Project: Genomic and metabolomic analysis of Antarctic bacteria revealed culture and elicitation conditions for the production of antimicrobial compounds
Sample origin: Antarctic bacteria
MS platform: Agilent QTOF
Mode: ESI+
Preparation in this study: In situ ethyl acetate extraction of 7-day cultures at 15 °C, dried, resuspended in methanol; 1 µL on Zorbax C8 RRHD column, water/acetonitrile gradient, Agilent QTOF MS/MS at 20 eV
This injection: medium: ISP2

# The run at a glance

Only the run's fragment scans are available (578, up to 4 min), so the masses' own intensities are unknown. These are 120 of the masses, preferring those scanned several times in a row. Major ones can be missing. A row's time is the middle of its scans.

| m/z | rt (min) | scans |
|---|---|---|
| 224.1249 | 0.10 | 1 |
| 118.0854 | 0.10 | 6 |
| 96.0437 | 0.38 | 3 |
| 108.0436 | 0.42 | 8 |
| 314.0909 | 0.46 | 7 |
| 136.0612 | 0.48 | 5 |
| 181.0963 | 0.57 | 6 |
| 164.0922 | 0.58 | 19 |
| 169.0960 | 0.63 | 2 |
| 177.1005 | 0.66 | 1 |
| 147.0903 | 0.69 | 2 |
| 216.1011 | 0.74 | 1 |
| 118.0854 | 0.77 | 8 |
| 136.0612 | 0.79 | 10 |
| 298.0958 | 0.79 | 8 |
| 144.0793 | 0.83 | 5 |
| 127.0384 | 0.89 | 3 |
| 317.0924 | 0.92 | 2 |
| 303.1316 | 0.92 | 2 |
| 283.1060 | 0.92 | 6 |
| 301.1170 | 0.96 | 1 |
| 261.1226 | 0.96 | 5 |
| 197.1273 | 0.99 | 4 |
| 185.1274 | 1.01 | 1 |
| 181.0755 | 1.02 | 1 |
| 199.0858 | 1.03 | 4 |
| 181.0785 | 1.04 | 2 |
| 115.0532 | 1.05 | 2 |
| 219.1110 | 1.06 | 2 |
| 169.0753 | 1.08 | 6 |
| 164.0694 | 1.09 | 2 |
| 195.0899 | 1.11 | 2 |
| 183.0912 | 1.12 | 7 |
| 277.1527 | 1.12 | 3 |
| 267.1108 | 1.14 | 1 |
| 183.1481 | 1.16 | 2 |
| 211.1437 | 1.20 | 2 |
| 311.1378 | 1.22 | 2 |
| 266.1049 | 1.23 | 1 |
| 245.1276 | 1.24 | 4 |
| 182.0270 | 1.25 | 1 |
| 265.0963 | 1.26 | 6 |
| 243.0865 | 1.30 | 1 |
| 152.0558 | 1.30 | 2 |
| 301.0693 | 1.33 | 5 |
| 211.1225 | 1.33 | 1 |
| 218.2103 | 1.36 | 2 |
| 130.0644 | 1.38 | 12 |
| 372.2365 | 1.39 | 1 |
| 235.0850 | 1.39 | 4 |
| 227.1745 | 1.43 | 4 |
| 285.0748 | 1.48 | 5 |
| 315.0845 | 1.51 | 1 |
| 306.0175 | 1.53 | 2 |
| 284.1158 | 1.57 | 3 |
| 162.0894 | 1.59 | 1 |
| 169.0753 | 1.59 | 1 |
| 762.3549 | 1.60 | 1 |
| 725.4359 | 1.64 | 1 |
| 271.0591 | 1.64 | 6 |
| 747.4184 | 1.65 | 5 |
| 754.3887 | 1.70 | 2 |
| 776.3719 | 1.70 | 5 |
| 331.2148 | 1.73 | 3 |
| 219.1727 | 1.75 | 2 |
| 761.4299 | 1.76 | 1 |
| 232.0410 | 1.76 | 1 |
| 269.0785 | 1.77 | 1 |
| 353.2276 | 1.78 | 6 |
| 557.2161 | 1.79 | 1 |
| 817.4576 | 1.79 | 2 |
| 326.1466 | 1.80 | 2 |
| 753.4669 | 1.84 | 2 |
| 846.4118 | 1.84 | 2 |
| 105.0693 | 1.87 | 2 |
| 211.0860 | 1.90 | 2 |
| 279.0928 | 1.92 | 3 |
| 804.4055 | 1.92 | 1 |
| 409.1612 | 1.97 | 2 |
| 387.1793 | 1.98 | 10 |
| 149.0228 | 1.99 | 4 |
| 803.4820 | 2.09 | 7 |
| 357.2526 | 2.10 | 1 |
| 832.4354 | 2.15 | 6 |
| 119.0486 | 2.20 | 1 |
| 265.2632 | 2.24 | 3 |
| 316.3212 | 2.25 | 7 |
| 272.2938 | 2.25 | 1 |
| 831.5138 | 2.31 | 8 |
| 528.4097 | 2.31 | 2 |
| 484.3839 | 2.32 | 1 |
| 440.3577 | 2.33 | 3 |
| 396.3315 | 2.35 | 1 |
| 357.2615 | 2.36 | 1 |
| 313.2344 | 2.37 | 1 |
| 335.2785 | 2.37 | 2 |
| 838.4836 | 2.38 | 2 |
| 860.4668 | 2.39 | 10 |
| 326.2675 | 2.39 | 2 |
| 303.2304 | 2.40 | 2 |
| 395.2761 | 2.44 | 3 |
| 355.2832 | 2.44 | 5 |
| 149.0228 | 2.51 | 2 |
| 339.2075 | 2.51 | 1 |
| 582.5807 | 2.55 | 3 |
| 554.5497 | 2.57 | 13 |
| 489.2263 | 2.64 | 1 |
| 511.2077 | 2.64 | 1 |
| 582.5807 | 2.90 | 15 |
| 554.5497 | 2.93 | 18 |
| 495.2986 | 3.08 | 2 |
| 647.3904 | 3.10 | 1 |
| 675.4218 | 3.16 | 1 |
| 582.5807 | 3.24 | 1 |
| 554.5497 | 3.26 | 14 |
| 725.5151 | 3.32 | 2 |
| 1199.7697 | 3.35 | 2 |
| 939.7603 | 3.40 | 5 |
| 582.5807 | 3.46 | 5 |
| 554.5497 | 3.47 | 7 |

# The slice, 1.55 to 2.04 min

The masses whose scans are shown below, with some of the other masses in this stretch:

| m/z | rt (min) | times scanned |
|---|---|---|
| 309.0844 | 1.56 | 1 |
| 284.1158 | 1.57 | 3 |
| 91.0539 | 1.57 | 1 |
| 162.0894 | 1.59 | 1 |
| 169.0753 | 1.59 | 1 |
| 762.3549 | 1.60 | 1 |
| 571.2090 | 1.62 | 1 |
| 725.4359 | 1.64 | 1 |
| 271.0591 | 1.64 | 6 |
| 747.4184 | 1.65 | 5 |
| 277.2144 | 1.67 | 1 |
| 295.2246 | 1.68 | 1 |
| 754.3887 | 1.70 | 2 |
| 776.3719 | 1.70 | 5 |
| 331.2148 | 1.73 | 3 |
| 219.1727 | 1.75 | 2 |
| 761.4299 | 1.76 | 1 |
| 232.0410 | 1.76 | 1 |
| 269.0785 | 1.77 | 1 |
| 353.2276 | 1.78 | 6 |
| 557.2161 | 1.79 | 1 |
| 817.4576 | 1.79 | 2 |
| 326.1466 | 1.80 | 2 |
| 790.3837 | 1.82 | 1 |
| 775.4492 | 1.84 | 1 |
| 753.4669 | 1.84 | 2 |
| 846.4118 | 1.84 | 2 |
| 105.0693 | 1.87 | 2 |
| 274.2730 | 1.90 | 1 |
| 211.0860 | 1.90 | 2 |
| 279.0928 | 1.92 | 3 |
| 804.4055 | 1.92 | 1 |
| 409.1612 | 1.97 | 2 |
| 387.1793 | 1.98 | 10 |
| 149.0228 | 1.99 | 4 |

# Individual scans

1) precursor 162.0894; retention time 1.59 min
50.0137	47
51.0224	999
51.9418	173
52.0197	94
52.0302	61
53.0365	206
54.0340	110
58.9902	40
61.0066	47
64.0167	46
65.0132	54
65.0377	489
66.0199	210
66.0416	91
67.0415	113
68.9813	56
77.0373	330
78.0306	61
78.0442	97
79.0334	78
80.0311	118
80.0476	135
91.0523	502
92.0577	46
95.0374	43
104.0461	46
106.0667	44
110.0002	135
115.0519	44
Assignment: Ion C10H12NO+, likely [M+H]+ of C10H11NO; structure open. This scan alone may not settle the call.
Peak assignments:
- 91.0523: C7H7+ (loss of C3H5NO)
- 80.0476: C5H6N+ (loss of C5H6O)
- 77.0373: C6H5+ (loss of C4H7NO)
- 65.0377: C5H5+ (loss of C5H7NO)
- 64.0167: C4H2N+ (loss of C6H10O)
- 54.0340: C3H4N+
- 51.0224: C4H3+

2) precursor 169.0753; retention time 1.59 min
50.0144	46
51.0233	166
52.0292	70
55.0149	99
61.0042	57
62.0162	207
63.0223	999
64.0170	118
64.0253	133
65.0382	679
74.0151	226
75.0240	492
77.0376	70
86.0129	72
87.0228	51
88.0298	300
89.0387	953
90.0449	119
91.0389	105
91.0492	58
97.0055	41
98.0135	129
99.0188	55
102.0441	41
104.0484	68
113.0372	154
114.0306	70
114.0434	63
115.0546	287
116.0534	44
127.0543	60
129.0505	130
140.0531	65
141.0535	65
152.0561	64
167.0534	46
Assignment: [M+H]+ of C11H8N2; best candidate, uncertain: Norharman, c1ccc2c(c1)[nH]c1cnccc12.
Structure candidates for C11H8N2 [M+H]+, most likely first:
- Norharman, c1ccc2c(c1)[nH]c1cnccc12, p=52%
- C1=Cc2c[nH]c3cccc(c23)C=N1, p=4%
- not listed, p=44%
Peak assignments:
- 127.0543: C10H7+ (loss of CH2N2)
- 115.0546: C9H7+ (loss of C2H2N2)
- 113.0372: C9H5+ (loss of C2H4N2)
- 104.0484: C7H6N+ (loss of C4H3N)
- 89.0387: C7H5+ (loss of C4H4N2)
- 77.0376: C6H5+ (loss of C5H4N2)
- 65.0382: C5H5+
- 64.0170: C4H2N+
- 63.0223: C5H3+
- 51.0233: C4H3+

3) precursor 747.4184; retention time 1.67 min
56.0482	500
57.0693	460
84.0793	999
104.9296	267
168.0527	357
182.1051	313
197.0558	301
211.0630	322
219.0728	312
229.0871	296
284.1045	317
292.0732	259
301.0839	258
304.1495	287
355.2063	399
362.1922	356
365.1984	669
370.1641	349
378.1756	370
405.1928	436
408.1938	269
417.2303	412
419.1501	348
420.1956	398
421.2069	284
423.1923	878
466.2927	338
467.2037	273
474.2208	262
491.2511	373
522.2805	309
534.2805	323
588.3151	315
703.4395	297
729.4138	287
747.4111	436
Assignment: By mass alone: 84.0793 C5H10N+, 57.0693 C4H9+, 56.0482 C3H6N+. Possible markers: 84.0793 (lysine or pipecolate immonium).

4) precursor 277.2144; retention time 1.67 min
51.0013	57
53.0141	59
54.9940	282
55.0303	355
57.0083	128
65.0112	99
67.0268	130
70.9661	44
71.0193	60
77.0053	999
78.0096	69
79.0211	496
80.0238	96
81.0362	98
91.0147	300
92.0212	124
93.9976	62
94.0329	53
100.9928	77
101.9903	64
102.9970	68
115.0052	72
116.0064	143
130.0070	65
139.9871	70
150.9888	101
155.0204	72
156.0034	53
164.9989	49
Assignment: Composition C18H29O2+; not identified further. This scan alone may not settle the call. Much of the strong signal is not assigned to this ion.

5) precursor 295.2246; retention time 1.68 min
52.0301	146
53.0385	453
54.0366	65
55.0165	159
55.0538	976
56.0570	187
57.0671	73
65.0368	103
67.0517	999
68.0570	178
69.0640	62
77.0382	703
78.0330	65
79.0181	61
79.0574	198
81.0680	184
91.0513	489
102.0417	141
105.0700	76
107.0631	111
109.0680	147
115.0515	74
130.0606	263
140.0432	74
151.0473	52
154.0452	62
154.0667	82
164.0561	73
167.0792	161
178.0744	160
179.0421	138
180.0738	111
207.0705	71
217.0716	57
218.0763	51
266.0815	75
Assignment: Tentative composition C18H31O3+. Another ion of the same compound would help confirm this. Much of the strong signal is not assigned to this ion.

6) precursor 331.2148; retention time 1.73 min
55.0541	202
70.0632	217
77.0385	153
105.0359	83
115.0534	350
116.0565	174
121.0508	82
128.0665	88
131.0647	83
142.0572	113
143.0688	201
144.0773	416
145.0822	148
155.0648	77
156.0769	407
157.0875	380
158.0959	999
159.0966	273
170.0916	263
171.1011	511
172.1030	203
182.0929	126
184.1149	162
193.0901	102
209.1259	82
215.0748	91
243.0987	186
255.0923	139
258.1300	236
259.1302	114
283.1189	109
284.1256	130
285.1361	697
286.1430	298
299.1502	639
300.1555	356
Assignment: Tentative composition C23H27N2+. This scan alone may not settle the call. Much of the strong signal is not assigned to this ion.

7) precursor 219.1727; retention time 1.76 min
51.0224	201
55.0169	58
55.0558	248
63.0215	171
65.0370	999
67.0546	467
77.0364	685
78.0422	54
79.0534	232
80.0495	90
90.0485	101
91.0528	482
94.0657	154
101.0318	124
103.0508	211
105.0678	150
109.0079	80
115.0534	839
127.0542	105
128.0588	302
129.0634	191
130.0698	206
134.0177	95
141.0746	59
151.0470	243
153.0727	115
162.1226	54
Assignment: Ion C15H23O+, likely [M+H]+ of C15H22O; structure open. This scan alone may not settle the call.
Peak assignments:
- 115.0534: C9H7+
- 91.0528: C7H7+
- 79.0534: C6H7+
- 67.0546: C5H7+
- 65.0370: C5H5+
- 63.0215: C5H3+
- 55.0169: C3H3O+
- 51.0224: C4H3+

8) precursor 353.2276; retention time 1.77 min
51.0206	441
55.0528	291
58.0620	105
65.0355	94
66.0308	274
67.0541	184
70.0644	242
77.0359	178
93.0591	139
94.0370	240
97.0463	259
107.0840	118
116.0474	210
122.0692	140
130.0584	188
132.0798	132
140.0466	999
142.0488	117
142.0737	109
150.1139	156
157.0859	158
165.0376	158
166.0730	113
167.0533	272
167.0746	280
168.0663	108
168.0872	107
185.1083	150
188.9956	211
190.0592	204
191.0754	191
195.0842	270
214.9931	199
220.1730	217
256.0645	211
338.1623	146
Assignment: By mass alone: 70.0644 C4H8N+, 55.0528 C4H7+. Possible markers: 70.0644 (proline immonium).

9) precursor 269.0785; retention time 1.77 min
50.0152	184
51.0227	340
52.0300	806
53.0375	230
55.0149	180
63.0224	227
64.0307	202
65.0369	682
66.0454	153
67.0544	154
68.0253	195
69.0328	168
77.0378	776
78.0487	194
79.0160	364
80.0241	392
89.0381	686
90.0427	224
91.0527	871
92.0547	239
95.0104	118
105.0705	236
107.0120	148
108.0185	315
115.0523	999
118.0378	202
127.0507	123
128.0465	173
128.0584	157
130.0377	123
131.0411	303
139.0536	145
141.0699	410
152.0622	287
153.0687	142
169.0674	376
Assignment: Mass differences fit C2H8NO4P to 128.0584. By mass alone: 141.0699 C11H9+, 67.0544 C5H7+.

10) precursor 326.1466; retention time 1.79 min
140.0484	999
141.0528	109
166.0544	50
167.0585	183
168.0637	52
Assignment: Ion C18H20N3O3+, likely [M+H]+ of C18H19N3O3; structure open.
Structure candidates for C18H19N3O3 [M+H]+, most likely first:
- CC(C)CC(NC(=O)c1cc2c(cn1)[nH]c1ccccc12)C(=O)O, p=7%
- CCC(C)C(NC(=O)c1cc2c(cn1)[nH]c1ccccc12)C(=O)O, p=7%
- not listed, p=86%
Peak assignments:
- 167.0585: C11H7N2+
- 140.0484: C10H6N+

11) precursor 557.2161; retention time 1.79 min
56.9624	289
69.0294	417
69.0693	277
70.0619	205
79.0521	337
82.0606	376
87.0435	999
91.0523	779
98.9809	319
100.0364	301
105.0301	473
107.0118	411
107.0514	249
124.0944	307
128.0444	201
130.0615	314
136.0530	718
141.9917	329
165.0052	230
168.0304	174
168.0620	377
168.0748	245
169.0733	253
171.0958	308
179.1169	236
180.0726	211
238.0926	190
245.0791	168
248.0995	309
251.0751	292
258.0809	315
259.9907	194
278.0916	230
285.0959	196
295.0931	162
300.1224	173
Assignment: By mass alone: 87.0435 C4H7O2+, 69.0693 C5H9+.

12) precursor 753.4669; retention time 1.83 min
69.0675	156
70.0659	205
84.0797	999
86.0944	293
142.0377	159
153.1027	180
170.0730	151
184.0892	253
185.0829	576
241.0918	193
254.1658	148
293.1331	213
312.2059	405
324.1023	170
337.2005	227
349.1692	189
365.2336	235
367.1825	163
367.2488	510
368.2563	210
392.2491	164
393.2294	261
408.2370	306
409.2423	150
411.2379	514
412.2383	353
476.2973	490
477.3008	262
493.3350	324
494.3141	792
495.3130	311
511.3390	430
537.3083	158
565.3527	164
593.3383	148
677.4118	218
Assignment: By mass alone: 84.0797 C5H10N+, 70.0659 C4H8N+. Possible markers: 84.0797 (lysine or pipecolate immonium), 70.0659 (proline immonium).

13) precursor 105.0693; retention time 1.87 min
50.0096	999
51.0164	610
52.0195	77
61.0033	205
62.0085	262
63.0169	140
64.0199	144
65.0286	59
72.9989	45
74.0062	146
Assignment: Composition C8H9+; not identified further. Much of the strong signal is not assigned to this ion.

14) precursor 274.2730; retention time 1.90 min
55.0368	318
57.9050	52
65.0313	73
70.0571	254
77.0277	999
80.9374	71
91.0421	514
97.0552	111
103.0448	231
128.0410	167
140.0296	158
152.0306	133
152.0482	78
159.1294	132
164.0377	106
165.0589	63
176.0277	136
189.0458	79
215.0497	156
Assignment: Composition C16H36NO2+; not identified further. This scan alone may not settle the call. Much of the strong signal is not assigned to this ion.

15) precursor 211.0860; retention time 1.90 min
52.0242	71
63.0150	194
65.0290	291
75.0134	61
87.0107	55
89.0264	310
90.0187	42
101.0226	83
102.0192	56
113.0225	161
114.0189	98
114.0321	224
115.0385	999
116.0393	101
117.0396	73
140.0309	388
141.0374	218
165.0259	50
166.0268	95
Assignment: Tentative composition C13H11N2O+. This scan alone may not settle the call. Much of the strong signal is not assigned to this ion.

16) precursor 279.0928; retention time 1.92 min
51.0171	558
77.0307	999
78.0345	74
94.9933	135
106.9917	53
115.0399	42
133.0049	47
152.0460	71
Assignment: Tentative composition C8H15N4O7+. This scan alone may not settle the call. Much of the strong signal is not assigned to this ion.

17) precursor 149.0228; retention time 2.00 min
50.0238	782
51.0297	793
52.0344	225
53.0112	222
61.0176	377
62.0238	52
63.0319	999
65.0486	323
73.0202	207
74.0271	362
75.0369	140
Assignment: Tentative composition C8H5O3+. Much of the strong signal is not assigned to this ion.

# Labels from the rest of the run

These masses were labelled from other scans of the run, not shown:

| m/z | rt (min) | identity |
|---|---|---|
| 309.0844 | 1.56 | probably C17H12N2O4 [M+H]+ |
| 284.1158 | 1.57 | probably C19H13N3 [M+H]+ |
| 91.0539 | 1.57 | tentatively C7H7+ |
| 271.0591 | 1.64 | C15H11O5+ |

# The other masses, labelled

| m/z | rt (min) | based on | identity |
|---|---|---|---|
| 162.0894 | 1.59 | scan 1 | probably C10H11NO [M+H]+ |
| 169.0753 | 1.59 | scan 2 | tentatively Norharman, C11H8N2 [M+H]+ |
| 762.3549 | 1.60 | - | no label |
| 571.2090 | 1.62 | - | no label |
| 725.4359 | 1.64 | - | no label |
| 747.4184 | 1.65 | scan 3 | no label |
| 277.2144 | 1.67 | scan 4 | probably C18H29O2+ (the spectrum may be mixed) |
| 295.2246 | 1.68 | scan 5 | tentatively C18H31O3+ (the spectrum may be mixed) |
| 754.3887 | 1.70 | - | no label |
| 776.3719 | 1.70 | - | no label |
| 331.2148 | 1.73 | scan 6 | tentatively C23H27N2+ (the spectrum may be mixed) |
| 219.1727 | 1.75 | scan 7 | probably C15H22O [M+H]+ |
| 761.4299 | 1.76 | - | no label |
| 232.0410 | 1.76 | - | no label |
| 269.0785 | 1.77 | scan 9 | no label |
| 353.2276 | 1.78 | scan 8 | no label |
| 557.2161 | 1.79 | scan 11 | no label |
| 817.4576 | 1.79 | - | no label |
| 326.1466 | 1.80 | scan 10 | probably C18H19N3O3 [M+H]+ |
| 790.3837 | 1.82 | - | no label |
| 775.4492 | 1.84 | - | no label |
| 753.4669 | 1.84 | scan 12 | no label |
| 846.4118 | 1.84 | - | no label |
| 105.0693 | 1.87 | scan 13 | probably C8H9+ (the spectrum may be mixed) |
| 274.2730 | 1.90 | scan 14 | probably C16H36NO2+ (the spectrum may be mixed) |
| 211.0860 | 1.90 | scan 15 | tentatively C13H11N2O+ (the spectrum may be mixed) |
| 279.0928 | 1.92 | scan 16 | tentatively C8H15N4O7+ (the spectrum may be mixed) |
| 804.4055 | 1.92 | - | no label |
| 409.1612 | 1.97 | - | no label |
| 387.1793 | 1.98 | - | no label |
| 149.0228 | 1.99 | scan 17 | tentatively C8H5O3+ (the spectrum may be mixed) |